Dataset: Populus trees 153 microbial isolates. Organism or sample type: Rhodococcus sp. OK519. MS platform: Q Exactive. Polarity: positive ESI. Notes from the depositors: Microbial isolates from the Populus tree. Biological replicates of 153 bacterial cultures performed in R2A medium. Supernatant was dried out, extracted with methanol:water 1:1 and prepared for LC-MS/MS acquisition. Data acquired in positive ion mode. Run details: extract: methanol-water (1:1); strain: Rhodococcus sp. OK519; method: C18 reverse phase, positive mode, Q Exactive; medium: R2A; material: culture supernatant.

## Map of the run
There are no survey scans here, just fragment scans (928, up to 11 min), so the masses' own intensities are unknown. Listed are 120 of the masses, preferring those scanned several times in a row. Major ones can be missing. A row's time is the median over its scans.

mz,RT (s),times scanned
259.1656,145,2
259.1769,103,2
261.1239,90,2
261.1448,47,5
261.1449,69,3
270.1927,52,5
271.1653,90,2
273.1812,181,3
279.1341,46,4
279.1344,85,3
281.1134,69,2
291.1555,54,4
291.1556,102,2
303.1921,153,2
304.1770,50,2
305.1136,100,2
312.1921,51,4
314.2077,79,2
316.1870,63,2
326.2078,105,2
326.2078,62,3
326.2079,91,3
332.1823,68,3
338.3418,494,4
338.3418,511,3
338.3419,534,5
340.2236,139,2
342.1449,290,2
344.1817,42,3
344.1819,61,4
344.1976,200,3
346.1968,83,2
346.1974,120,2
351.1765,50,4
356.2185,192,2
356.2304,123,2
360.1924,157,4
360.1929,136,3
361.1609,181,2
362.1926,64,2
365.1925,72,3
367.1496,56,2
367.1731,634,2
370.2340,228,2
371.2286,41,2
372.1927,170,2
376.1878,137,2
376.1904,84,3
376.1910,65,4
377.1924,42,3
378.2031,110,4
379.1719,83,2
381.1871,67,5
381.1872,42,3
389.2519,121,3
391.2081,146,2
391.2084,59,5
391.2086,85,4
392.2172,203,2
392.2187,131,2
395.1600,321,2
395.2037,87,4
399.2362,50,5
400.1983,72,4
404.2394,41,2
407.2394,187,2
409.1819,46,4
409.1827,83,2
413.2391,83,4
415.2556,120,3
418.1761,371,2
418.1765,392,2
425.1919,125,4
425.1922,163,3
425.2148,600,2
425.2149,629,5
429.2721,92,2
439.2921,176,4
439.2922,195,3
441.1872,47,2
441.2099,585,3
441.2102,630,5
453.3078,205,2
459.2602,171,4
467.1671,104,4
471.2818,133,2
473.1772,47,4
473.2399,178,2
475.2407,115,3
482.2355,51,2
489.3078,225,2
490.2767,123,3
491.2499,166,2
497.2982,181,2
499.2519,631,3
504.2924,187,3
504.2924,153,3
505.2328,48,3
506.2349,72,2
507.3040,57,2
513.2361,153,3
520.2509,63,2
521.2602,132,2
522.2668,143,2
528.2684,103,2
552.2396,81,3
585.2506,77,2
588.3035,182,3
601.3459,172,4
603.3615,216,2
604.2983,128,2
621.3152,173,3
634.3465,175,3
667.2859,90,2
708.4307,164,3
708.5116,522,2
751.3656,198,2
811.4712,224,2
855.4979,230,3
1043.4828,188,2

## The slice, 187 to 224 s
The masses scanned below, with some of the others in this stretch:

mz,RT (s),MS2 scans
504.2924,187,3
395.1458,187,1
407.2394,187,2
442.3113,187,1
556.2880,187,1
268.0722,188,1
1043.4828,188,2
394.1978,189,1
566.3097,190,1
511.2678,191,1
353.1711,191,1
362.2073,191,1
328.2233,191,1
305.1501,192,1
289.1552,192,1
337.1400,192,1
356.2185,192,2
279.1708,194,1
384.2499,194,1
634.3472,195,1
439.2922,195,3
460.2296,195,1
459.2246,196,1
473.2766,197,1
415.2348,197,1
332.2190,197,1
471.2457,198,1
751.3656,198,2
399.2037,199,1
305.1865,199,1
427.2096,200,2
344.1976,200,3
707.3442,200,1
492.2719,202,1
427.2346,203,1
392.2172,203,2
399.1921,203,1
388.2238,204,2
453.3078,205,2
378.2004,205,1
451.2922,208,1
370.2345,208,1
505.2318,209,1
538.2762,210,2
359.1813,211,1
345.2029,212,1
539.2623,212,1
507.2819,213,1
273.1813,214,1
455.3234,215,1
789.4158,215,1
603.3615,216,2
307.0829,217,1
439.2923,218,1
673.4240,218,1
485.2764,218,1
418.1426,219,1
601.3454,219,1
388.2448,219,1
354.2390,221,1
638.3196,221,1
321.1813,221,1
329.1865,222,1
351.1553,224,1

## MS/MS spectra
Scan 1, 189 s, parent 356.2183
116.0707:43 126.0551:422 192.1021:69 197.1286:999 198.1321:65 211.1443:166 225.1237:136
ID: Ion C17H30N3O5+, likely [M+H]+ of C17H29N3O5; structure open. Estimated probability 0.99.
Fragment ions: 225.1237 C11H17N2O3+ | 211.1443 C11H19N2O2+ | 197.1286 C10H17N2O2+ | 192.1021 C11H14NO2+ | 126.0551 C6H8NO2+ | 116.0707 C5H10NO2+

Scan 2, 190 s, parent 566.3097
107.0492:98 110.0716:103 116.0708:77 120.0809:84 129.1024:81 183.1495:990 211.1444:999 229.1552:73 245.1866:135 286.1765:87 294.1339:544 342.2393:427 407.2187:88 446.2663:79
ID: Low-mass fragments fit 116.0708 C5H10NO2+, 110.0716 C5H8N3+, 107.0492 C7H7O+.

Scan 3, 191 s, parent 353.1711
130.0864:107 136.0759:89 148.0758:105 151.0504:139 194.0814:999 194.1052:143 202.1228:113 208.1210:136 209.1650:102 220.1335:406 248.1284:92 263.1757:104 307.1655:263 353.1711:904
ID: Ion C17H25N2O6+, likely [M+H]+ of C17H24N2O6; structure open. Estimated probability 0.96. Class: Carboxylic acids and derivatives.
Fragment ions: 353.1711 C17H25N2O6+ (precursor) | 307.1655 C16H23N2O4+ loss of CH2O2 | 263.1757 C15H23N2O2+ loss of C2H2O4 | 248.1284 C14H18NO3+ | 220.1335 C13H18NO2+ | 209.1650 C12H21N2O+ | 208.1210 C11H16N2O2+• | 202.1228 C13H16NO+ | 194.1052 C10H14N2O2+• | 194.0814 C10H12NO3+ | 151.0504 C7H7N2O2+ | 148.0758 C9H10NO+ | 136.0759 C8H10NO+ | 130.0864 C6H12NO2+

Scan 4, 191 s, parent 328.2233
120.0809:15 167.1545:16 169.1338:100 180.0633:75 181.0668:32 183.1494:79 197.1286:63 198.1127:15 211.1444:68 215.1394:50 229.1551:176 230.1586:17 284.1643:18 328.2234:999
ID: Ion C16H30N3O4+, likely [M+H]+ of C16H29N3O4; structure open. Estimated probability 0.94.
Fragment ions: 328.2234 C16H30N3O4+ (precursor) | 229.1551 C11H21N2O3+ loss of C5H9NO | 215.1394 C10H19N2O3+ | 211.1444 C11H19N2O2+ | 198.1127 C10H16NO3+ | 197.1286 C10H17N2O2+ | 183.1494 C10H19N2O+ | 169.1338 C9H17N2O+ | 167.1545 C10H19N2+
Chance of each structure for C16H29N3O4 [M+H]+: Diprotin B, CC(C)CC(NC(=O)C1CCCN1C(=O)C(N)C(C)C)C(=O)O, p=19% | CCC(C)C(NC(=O)C1CCCN1C(=O)C(N)C(C)C)C(=O)O, p=9% | none of these, p=72%

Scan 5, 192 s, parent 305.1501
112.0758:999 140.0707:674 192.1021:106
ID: Ion C16H21N2O4+, likely [M+H]+ of C16H20N2O4; structure open. Estimated probability 0.99. Class: Carboxylic acids and derivatives.
Fragment ions: 192.1021 C11H14NO2+ | 140.0707 C7H10NO2+ | 112.0758 C6H10NO+
Chance of each structure for C16H20N2O4 [M+H]+: CC(=O)N1CCCC1C(=O)NC(Cc1ccccc1)C(=O)O, p=28% | CC(=O)NC(Cc1ccccc1)C(=O)N1CCCC1C(=O)O, p=6% | none of these, p=66%

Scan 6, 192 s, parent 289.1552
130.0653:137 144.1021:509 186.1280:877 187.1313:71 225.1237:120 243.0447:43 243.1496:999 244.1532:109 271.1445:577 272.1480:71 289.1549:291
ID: The ion is C16H21N2O3+. Estimated probability 1.00. Class: Carboxylic acids and derivatives.
Fragment ions: 289.1549 C16H21N2O3+ (precursor) | 271.1445 C16H19N2O2+ loss of H2O | 243.1496 C15H19N2O+ loss of CH2O2 | 225.1237 C11H17N2O3+ loss of C5H4 | 186.1280 C13H16N+ | 144.1021 C7H14NO2+ | 130.0653 C9H8N+

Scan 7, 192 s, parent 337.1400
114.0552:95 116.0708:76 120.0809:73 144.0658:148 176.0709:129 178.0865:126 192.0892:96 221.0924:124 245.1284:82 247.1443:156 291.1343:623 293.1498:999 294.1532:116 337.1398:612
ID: Ion formula probably C16H21N2O6+. Estimated probability 0.81.
Fragment ions: 337.1398 C16H21N2O6+ (precursor) | 293.1498 C15H21N2O4+ loss of CO2 | 291.1343 C15H19N2O4+ loss of CH2O2 | 247.1443 C14H19N2O2+ loss of C2H2O4 | 245.1284 C14H17N2O2+ loss of C2H4O4 | 221.0924 C11H13N2O3+ | 178.0865 C10H12NO2+ | 176.0709 C10H10NO2+ | 144.0658 C6H10NO3+ | 116.0708 C5H10NO2+ | 114.0552 C5H8NO2+

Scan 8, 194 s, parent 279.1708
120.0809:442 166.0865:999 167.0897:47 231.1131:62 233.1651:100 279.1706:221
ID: The ion is C15H23N2O3+. Estimated probability 0.99. Class: Carboxylic acids and derivatives.
Fragment ions: 279.1706 C15H23N2O3+ (precursor) | 233.1651 C14H21N2O+ loss of CH2O2 | 231.1131 C13H15N2O2+ | 166.0865 C9H12NO2+

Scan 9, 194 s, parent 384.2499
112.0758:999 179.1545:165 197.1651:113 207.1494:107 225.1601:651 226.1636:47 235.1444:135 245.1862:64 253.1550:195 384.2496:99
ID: The ion is C19H34N3O5+. Estimated probability 1.00. Class: Carboxylic acids and derivatives.
Fragment ions: 384.2496 C19H34N3O5+ (precursor) | 253.1550 C13H21N2O3+ | 245.1862 C12H25N2O3+ | 235.1444 C13H19N2O2+ | 225.1601 C12H21N2O2+ | 207.1494 C12H19N2O+ | 197.1651 C11H21N2O+ | 179.1545 C11H19N2+ | 112.0758 C6H10NO+

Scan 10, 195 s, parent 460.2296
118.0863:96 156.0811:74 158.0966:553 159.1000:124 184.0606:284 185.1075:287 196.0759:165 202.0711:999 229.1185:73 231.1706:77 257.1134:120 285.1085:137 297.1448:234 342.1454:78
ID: Ion C20H34N3O9+, likely [M+H]+ of C20H33N3O9; structure open. Estimated probability 0.96. Class: Carboxylic acids and derivatives.
Fragment ions: 342.1454 C18H20N3O4+ | 297.1448 C14H21N2O5+ | 285.1085 C12H17N2O6+ | 257.1134 C11H17N2O5+ | 231.1706 C11H23N2O3+ | 229.1185 C10H17N2O4+ | 202.0711 C8H12NO5+ | 196.0759 C13H10NO+ | 185.1075 C12H13N2+ | 184.0606 C8H10NO4+ | 158.0966 C11H12N+ | 156.0811 C11H10N+ | 118.0863 C5H12NO2+

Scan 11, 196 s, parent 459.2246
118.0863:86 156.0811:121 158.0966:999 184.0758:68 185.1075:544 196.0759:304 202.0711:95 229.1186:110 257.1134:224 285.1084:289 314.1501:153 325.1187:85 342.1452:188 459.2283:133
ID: Ion C23H31N4O6+, likely [M+H]+ of C23H30N4O6; structure open. Estimated probability 1.00. Class: Carboxylic acids and derivatives.
Fragment ions: 459.2283 C23H31N4O6+ (precursor) | 342.1452 C18H20N3O4+ | 325.1187 C18H17N2O4+ | 314.1501 C17H20N3O3+ | 285.1084 C12H17N2O6+ | 257.1134 C11H17N2O5+ | 229.1186 C10H17N2O4+ | 202.0711 C8H12NO5+ | 196.0759 C13H10NO+ | 185.1075 C12H13N2+ | 184.0758 C12H10NO+ | 158.0966 C11H12N+ | 156.0811 C11H10N+ | 118.0863 C5H12NO2+

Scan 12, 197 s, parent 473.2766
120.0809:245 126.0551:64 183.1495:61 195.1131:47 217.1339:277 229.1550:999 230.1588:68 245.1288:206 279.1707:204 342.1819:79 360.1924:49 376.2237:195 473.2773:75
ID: Ion C25H37N4O5+, likely [M+H]+ of C25H36N4O5; structure open. Estimated probability 0.99. Class: Polypeptides.
Fragment ions: 473.2773 C25H37N4O5+ (precursor) | 376.2237 C20H30N3O4+ loss of C5H7NO | 360.1924 C19H26N3O4+ | 342.1819 C19H24N3O3+ | 279.1707 C15H23N2O3+ | 245.1288 C14H17N2O2+ | 229.1550 C11H21N2O3+ | 217.1339 C13H17N2O+ | 195.1131 C10H15N2O2+ | 183.1495 C10H19N2O+ | 126.0551 C6H8NO2+

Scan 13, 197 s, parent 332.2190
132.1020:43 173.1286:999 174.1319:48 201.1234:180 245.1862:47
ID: Ion C15H30N3O5+, likely [M+H]+ of C15H29N3O5; structure open. Estimated probability 0.96.
Fragment ions: 245.1862 C12H25N2O3+ loss of C3H5NO2 | 201.1234 C9H17N2O3+ | 173.1286 C8H17N2O2+ | 132.1020 C6H14NO2+
Chance of each structure for C15H29N3O5 [M+H]+: Ser-Leu-Leu, CC(C)CC(NC(=O)C(CC(C)C)NC(=O)C(N)CO)C(=O)O, p=23% | Ser-Leu-Ile, CCC(C)C(NC(=O)C(CC(C)C)NC(=O)C(N)CO)C(=O)O, p=9% | Ser-Ile-Leu, CCC(C)C(NC(=O)C(N)CO)C(=O)NC(CC(C)C)C(=O)O, p=7% | Ser-Ile-Ile, CCC(C)C(NC(=O)C(NC(=O)C(N)CO)C(C)CC)C(=O)O, p=5% | none of these, p=56%

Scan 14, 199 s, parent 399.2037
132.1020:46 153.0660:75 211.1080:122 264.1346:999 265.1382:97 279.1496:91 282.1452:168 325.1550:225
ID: Ion formula probably C21H27N4O4+. Estimated probability 0.65.
Fragment ions: 325.1550 C19H21N2O3+ loss of C2H6N2O | 282.1452 C13H20N3O4+ | 279.1496 C18H19N2O+ | 264.1346 C13H18N3O3+ | 211.1080 C10H15N2O3+ | 153.0660 C7H9N2O2+ | 132.1020 C6H14NO2+

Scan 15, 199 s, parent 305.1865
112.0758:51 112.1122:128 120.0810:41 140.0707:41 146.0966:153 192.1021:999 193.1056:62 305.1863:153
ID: Ion C17H25N2O3+, likely [M+H]+ of C17H24N2O3; structure open. Estimated probability 0.76. Class: Carboxylic acids and derivatives.
Fragment ions: 305.1863 C17H25N2O3+ (precursor) | 192.1021 C11H14NO2+ | 146.0966 C10H12N+ | 140.0707 C7H10NO2+ | 112.1122 C7H14N+ | 112.0758 C6H10NO+

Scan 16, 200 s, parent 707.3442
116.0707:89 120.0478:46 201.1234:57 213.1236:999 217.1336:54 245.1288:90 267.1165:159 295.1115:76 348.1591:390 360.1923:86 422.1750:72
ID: Ion C33H51N6O9S+, likely [M+H]+ of C33H50N6O9S; structure open. Estimated probability 0.90. Class: Polypeptides.
Fragment ions: 422.1750 C20H28N3O5S+ | 245.1288 C14H17N2O2+ | 217.1336 C13H17N2O+ | 213.1236 C10H17N2O3+ | 201.1234 C9H17N2O3+ | 120.0478 C4H10NOS+ | 116.0707 C5H10NO2+
Chance of each structure for C33H50N6O9S [M+H]+: CC(C)C(NC(=O)C(N)C(C)O)C(=O)NC(CCS(C)=O)C(=O)NC(Cc1ccccc1)C(=O)N1CCCC1C(=O)N1CCCC1C(=O)O (in silico), p=11% | none of these, p=89%

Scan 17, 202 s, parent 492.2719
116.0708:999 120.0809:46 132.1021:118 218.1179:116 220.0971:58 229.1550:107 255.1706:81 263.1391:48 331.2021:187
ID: Low-mass fragments fit 132.1021 C6H14NO2+, 116.0708 C5H10NO2+.

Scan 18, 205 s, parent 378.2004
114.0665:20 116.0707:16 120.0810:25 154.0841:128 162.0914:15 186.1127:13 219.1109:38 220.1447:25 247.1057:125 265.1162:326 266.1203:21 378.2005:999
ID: Ion C17H29N3NaO5+, likely [M+Na]+ of C17H29N3O5; structure open. Estimated probability 0.96.
Fragment ions: 378.2005 C17H29N3NaO5+ (precursor) | 265.1162 C11H18N2NaO4+ | 247.1057 C11H16N2NaO3+ | 220.1447 C12H18N3O+ | 219.1109 C10H16N2NaO2+ | 186.1127 C9H16NO3+ | 162.0914 C10H12NO+ | 154.0841 C6H13NNaO2+ | 116.0707 C5H10NO2+ | 114.0665 C4H8N3O+
Chance of each structure for C17H29N3O5 [M+Na]+: CC(C)CC(NC(=O)C(CC(C)C)NC(=O)C1CCC(=O)N1)C(=O)O (in silico), p=5% | CCC(C)C(NC(=O)C1CCC(=O)N1)C(=O)NC(CC(C)C)C(=O)O (in silico), p=4% | CCC(C)C(NC(=O)C(NC(=O)C1CCC(=O)N1)C(C)CC)C(=O)O (in silico), p=3% | CCC(C)C(NC(=O)C(CC(C)C)NC(=O)C1CCC(=O)N1)C(=O)O (in silico), p=3% | none of these, p=85%

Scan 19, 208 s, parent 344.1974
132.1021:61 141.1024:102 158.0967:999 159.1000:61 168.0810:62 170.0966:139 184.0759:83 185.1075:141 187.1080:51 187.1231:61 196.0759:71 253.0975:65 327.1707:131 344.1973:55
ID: Ion C19H26N3O3+, likely [M+H]+ of C19H25N3O3; structure open. Estimated probability 1.00. Class: Carboxylic acids and derivatives.
Fragment ions: 344.1973 C19H26N3O3+ (precursor) | 327.1707 C19H23N2O3+ loss of NH3 | 196.0759 C13H10NO+ | 187.1231 C12H15N2+ | 187.1080 C8H15N2O3+ | 185.1075 C12H13N2+ | 184.0759 C12H10NO+ | 170.0966 C12H12N+ | 168.0810 C12H10N+ | 158.0967 C11H12N+ | 141.1024 C7H13N2O+ | 132.1021 C6H14NO2+
Chance of each structure for C19H25N3O3 [M+H]+: CCC(C)C(NC(=O)C1Cc2c([nH]c3ccccc23)C(C)N1)C(=O)O (in silico), p=11% | CC(C)CC(NC(=O)C1Cc2c([nH]c3ccccc23)C(C)N1)C(=O)O (in silico), p=3% | none of these, p=86%

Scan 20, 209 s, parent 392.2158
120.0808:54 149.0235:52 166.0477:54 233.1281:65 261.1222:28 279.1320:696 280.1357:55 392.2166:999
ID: Ion C18H31N3NaO5+, likely [M+Na]+ of C18H31N3O5; structure open. Estimated probability 0.91.
Fragment ions: 392.2166 C18H31N3NaO5+ (precursor) | 279.1320 C12H20N2NaO4+ | 261.1222 C12H18N2NaO3+ | 233.1281 C13H17N2O2+ | 166.0477 C6H9NNaO3+ | 149.0235 C8H5O3+

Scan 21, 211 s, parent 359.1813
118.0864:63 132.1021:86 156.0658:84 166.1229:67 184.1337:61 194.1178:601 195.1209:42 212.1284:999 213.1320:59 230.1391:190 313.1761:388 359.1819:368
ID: Ion C16H27N2O7+, likely [M+H]+ of C16H26N2O7; structure open. Estimated probability 0.98. Class: Carboxylic acids and derivatives.
Fragment ions: 359.1819 C16H27N2O7+ (precursor) | 313.1761 C15H25N2O5+ loss of CH2O2 | 230.1391 C11H20NO4+ | 212.1284 C11H18NO3+ | 194.1178 C11H16NO2+ | 184.1337 C10H18NO2+ | 166.1229 C10H16NO+ | 156.0658 C7H10NO3+ | 132.1021 C6H14NO2+ | 118.0864 C5H12NO2+

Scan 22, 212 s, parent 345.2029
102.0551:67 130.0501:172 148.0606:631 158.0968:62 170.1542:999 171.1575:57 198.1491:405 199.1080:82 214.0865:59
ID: Ion C16H29N2O6+, likely [M+H]+ of C16H28N2O6; structure open. Estimated probability 0.97.
Fragment ions: 214.0865 C13H12NO2+ | 199.1080 C9H15N2O3+ | 198.1491 C11H20NO2+ | 170.1542 C10H20NO+ | 158.0968 C11H12N+ | 148.0606 C5H10NO4+ | 130.0501 C5H8NO3+ | 102.0551 C4H8NO2+
Chance of each structure for C16H28N2O6 [M+H]+: CCCCCCCC(=O)NC(C)C(=O)NC(CCC(=O)O)C(=O)O (in silico), p=6% | CCCCCC(=O)NC(C(=O)NC(CCC(=O)O)C(=O)O)C(C)C (in silico), p=4% | none of these, p=90%

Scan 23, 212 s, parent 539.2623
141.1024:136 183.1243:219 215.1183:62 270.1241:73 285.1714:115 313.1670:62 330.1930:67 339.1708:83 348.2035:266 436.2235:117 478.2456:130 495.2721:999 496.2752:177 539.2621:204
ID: Ion C27H35N6O6+, likely [M+H]+ of C27H34N6O6; structure open. Estimated probability 0.95. Class: Carboxylic acids and derivatives.
Fragment ions: 539.2621 C27H35N6O6+ (precursor) | 495.2721 C26H35N6O4+ loss of CO2 | 478.2456 C26H32N5O4+ loss of CH3NO2 | 436.2235 C25H30N3O4+ | 348.2035 C17H26N5O3+ | 339.1708 C20H23N2O3+ | 330.1930 C17H24N5O2+ | 313.1670 C17H21N4O2+ | 285.1714 C16H21N4O+ | 270.1241 C15H16N3O2+ | 215.1183 C13H15N2O+ | 183.1243 C8H15N4O+ | 141.1024 C7H13N2O+

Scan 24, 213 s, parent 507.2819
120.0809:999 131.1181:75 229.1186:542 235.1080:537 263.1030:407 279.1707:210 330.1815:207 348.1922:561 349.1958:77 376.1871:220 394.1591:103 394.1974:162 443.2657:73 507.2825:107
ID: Ion C25H39N4O7+, likely [M+H]+ of C25H38N4O7; structure open. Estimated probability 1.00. Class: Polypeptides.
Fragment ions: 507.2825 C25H39N4O7+ (precursor) | 443.2657 C24H35N4O4+ loss of CH2O2 + H2O | 394.1974 C19H28N3O6+ | 376.1871 C19H26N3O5+ | 348.1922 C18H26N3O4+ | 330.1815 C18H24N3O3+ | 279.1707 C15H23N2O3+ | 263.1030 C13H15N2O4+ | 235.1080 C12H15N2O3+ | 229.1186 C10H17N2O4+ | 131.1181 C6H15N2O+

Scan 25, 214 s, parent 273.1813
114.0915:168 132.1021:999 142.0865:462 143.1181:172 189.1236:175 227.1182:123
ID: Ion C13H25N2O4+, likely [M+H]+ of C13H24N2O4; structure open. Estimated probability 0.94. Class: Carboxylic acids and derivatives.
Fragment ions: 189.1236 C8H17N2O3+ loss of C5H8O | 143.1181 C7H15N2O+ | 142.0865 C7H12NO2+ | 132.1021 C6H14NO2+ | 114.0915 C6H12NO+

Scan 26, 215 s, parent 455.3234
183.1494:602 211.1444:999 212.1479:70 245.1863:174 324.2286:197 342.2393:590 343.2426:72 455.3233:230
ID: Level 3: related to the [M+H]+ ion of diprotin A, CCC(C)C(N)C(=O)N1CCCC1C(=O)NC(C(=O)O)C(C)CC, with +C6H11NO (+113.0841 Da). (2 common, 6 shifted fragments) So [M+H]+ of C23H42N4O5. The scaffold is a hypothesis.
Fragment ions: 455.3233 C23H43N4O5+ (precursor) | 342.2393 C17H32N3O4+ | 324.2286 C17H30N3O3+ | 245.1863 C12H25N2O3+ | 211.1444 C11H19N2O2+ | 183.1494 C10H19N2O+

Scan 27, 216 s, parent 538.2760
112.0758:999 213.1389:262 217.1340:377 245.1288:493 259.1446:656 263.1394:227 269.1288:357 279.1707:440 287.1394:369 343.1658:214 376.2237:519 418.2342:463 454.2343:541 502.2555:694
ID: Ion C26H40N3O9+, likely [M+H]+ of C26H39N3O9; structure open. Estimated probability 0.96. Class: Carboxylic acids and derivatives.
Fragment ions: 502.2555 C26H36N3O7+ loss of 2 H2O | 454.2343 C25H32N3O5+ | 418.2342 C22H32N3O5+ | 376.2237 C20H30N3O4+ | 343.1658 C19H23N2O4+ | 287.1394 C16H19N2O3+ | 279.1707 C15H23N2O3+ | 269.1288 C16H17N2O2+ | 263.1394 C14H19N2O3+ | 259.1446 C15H19N2O2+ | 245.1288 C14H17N2O2+ | 217.1340 C13H17N2O+ | 213.1389 C14H17N2+ | 112.0758 C6H10NO+

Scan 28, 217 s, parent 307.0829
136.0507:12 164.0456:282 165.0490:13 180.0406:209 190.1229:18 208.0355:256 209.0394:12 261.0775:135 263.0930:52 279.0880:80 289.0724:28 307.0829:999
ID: Ion C16H11N4O3+, likely [M+H]+ of C16H10N4O3; structure open. Estimated probability 0.98.
Fragment ions: 307.0829 C16H11N4O3+ (precursor) | 289.0724 C16H9N4O2+ loss of H2O | 279.0880 C15H11N4O2+ loss of CO | 263.0930 C15H11N4O+ loss of CO2 | 261.0775 C15H9N4O+ loss of CH2O2 | 180.0406 C7H6N3O3+ | 164.0456 C7H6N3O2+ | 136.0507 C6H6N3O+

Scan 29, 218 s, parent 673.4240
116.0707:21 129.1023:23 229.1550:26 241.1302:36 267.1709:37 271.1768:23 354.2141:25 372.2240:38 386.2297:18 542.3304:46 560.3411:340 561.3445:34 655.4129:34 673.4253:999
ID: Low-mass fragments fit 116.0707 C5H10NO2+.

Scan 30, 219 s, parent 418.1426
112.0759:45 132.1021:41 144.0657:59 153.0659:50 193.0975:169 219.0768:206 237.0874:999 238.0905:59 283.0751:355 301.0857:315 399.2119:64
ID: Ranked ion formulas (unconfirmed): C20H24N3O5S+, score 0.20. Low-mass fragments fit 144.0657 C6H10NO3+.

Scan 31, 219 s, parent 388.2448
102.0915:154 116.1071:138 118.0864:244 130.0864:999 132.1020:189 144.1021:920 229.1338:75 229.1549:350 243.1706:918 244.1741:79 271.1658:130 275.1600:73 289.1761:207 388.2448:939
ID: Ion formula probably C18H34N3O6+. Estimated probability 0.85.
Fragment ions: 388.2448 C18H34N3O6+ (precursor) | 289.1761 C13H25N2O5+ loss of C5H9NO | 275.1600 C12H23N2O5+ | 271.1658 C13H23N2O4+ | 243.1706 C12H23N2O3+ | 229.1549 C11H21N2O3+ | 144.1021 C7H14NO2+ | 132.1020 C6H14NO2+ | 130.0864 C6H12NO2+ | 118.0864 C5H12NO2+ | 116.1071 C6H14NO+ | 102.0915 C5H12NO+

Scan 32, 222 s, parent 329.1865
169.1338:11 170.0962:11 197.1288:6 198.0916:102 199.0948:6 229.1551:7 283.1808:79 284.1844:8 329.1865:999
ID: Ion C19H25N2O3+, likely [M+H]+ of C19H24N2O3; structure open. Estimated probability 0.93. Class: Carboxylic acids and derivatives.
Fragment ions: 329.1865 C19H25N2O3+ (precursor) | 283.1808 C18H23N2O+ loss of CH2O2 | 229.1551 C11H21N2O3+ | 198.0916 C13H12NO+ | 197.1288 C10H17N2O2+ | 170.0962 C12H12N+ | 169.1338 C9H17N2O+

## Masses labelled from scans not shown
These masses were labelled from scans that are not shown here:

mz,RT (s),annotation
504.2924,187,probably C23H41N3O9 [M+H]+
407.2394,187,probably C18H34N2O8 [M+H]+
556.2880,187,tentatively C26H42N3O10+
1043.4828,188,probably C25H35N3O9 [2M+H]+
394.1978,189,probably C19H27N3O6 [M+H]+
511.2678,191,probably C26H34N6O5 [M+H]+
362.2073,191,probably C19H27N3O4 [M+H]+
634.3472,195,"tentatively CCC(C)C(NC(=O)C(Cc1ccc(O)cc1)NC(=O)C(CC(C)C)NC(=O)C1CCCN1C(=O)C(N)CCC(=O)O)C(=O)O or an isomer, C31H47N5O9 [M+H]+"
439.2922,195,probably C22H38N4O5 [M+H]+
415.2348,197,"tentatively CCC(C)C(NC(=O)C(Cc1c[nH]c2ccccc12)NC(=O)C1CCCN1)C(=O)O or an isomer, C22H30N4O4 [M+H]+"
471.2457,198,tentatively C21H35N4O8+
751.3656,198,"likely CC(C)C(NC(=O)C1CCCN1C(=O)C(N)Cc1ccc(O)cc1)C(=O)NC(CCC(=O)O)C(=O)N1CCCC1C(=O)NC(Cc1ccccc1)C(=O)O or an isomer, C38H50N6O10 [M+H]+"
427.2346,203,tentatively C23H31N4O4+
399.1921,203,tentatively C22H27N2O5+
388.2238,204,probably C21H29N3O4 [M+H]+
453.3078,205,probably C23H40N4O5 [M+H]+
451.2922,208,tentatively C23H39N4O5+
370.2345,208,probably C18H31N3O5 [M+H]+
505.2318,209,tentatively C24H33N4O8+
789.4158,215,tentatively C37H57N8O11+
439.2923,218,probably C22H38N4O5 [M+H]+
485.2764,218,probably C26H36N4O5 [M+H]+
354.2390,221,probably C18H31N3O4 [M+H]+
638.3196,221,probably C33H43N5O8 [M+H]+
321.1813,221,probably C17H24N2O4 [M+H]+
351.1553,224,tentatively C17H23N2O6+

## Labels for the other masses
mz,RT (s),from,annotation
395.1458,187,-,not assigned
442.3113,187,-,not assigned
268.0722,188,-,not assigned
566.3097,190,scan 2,not assigned
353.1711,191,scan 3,probably C17H24N2O6 [M+H]+
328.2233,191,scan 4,probably C16H29N3O4 [M+H]+
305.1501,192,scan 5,probably C16H20N2O4 [M+H]+
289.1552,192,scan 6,C16H21N2O3+
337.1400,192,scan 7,tentatively C16H21N2O6+
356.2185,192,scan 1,probably C17H29N3O5 [M+H]+
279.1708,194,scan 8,C15H23N2O3+
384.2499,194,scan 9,C19H34N3O5+
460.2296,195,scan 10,probably C20H33N3O9 [M+H]+
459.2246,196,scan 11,probably C23H30N4O6 [M+H]+
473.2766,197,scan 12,probably C25H36N4O5 [M+H]+
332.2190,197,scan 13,probably C15H29N3O5 [M+H]+
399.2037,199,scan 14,tentatively C21H27N4O4+
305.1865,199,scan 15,probably C17H24N2O3 [M+H]+
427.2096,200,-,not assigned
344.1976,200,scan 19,probably C19H25N3O3 [M+H]+
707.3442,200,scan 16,probably C33H50N6O9S [M+H]+
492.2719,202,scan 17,not assigned
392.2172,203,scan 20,probably C18H31N3O5 [M+Na]+
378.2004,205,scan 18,probably C17H29N3O5 [M+Na]+
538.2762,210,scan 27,probably C26H39N3O9 [M+H]+
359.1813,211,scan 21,probably C16H26N2O7 [M+H]+
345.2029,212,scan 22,probably C16H28N2O6 [M+H]+
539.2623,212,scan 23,probably C27H34N6O6 [M+H]+
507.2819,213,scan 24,probably C25H38N4O7 [M+H]+
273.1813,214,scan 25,probably C13H24N2O4 [M+H]+
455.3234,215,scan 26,probably C23H42N4O5 [M+H]+
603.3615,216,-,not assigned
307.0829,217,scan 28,probably C16H10N4O3 [M+H]+
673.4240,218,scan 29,not assigned
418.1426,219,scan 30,not assigned
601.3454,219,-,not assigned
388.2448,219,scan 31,tentatively C18H34N3O6+
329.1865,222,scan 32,probably C19H24N2O3 [M+H]+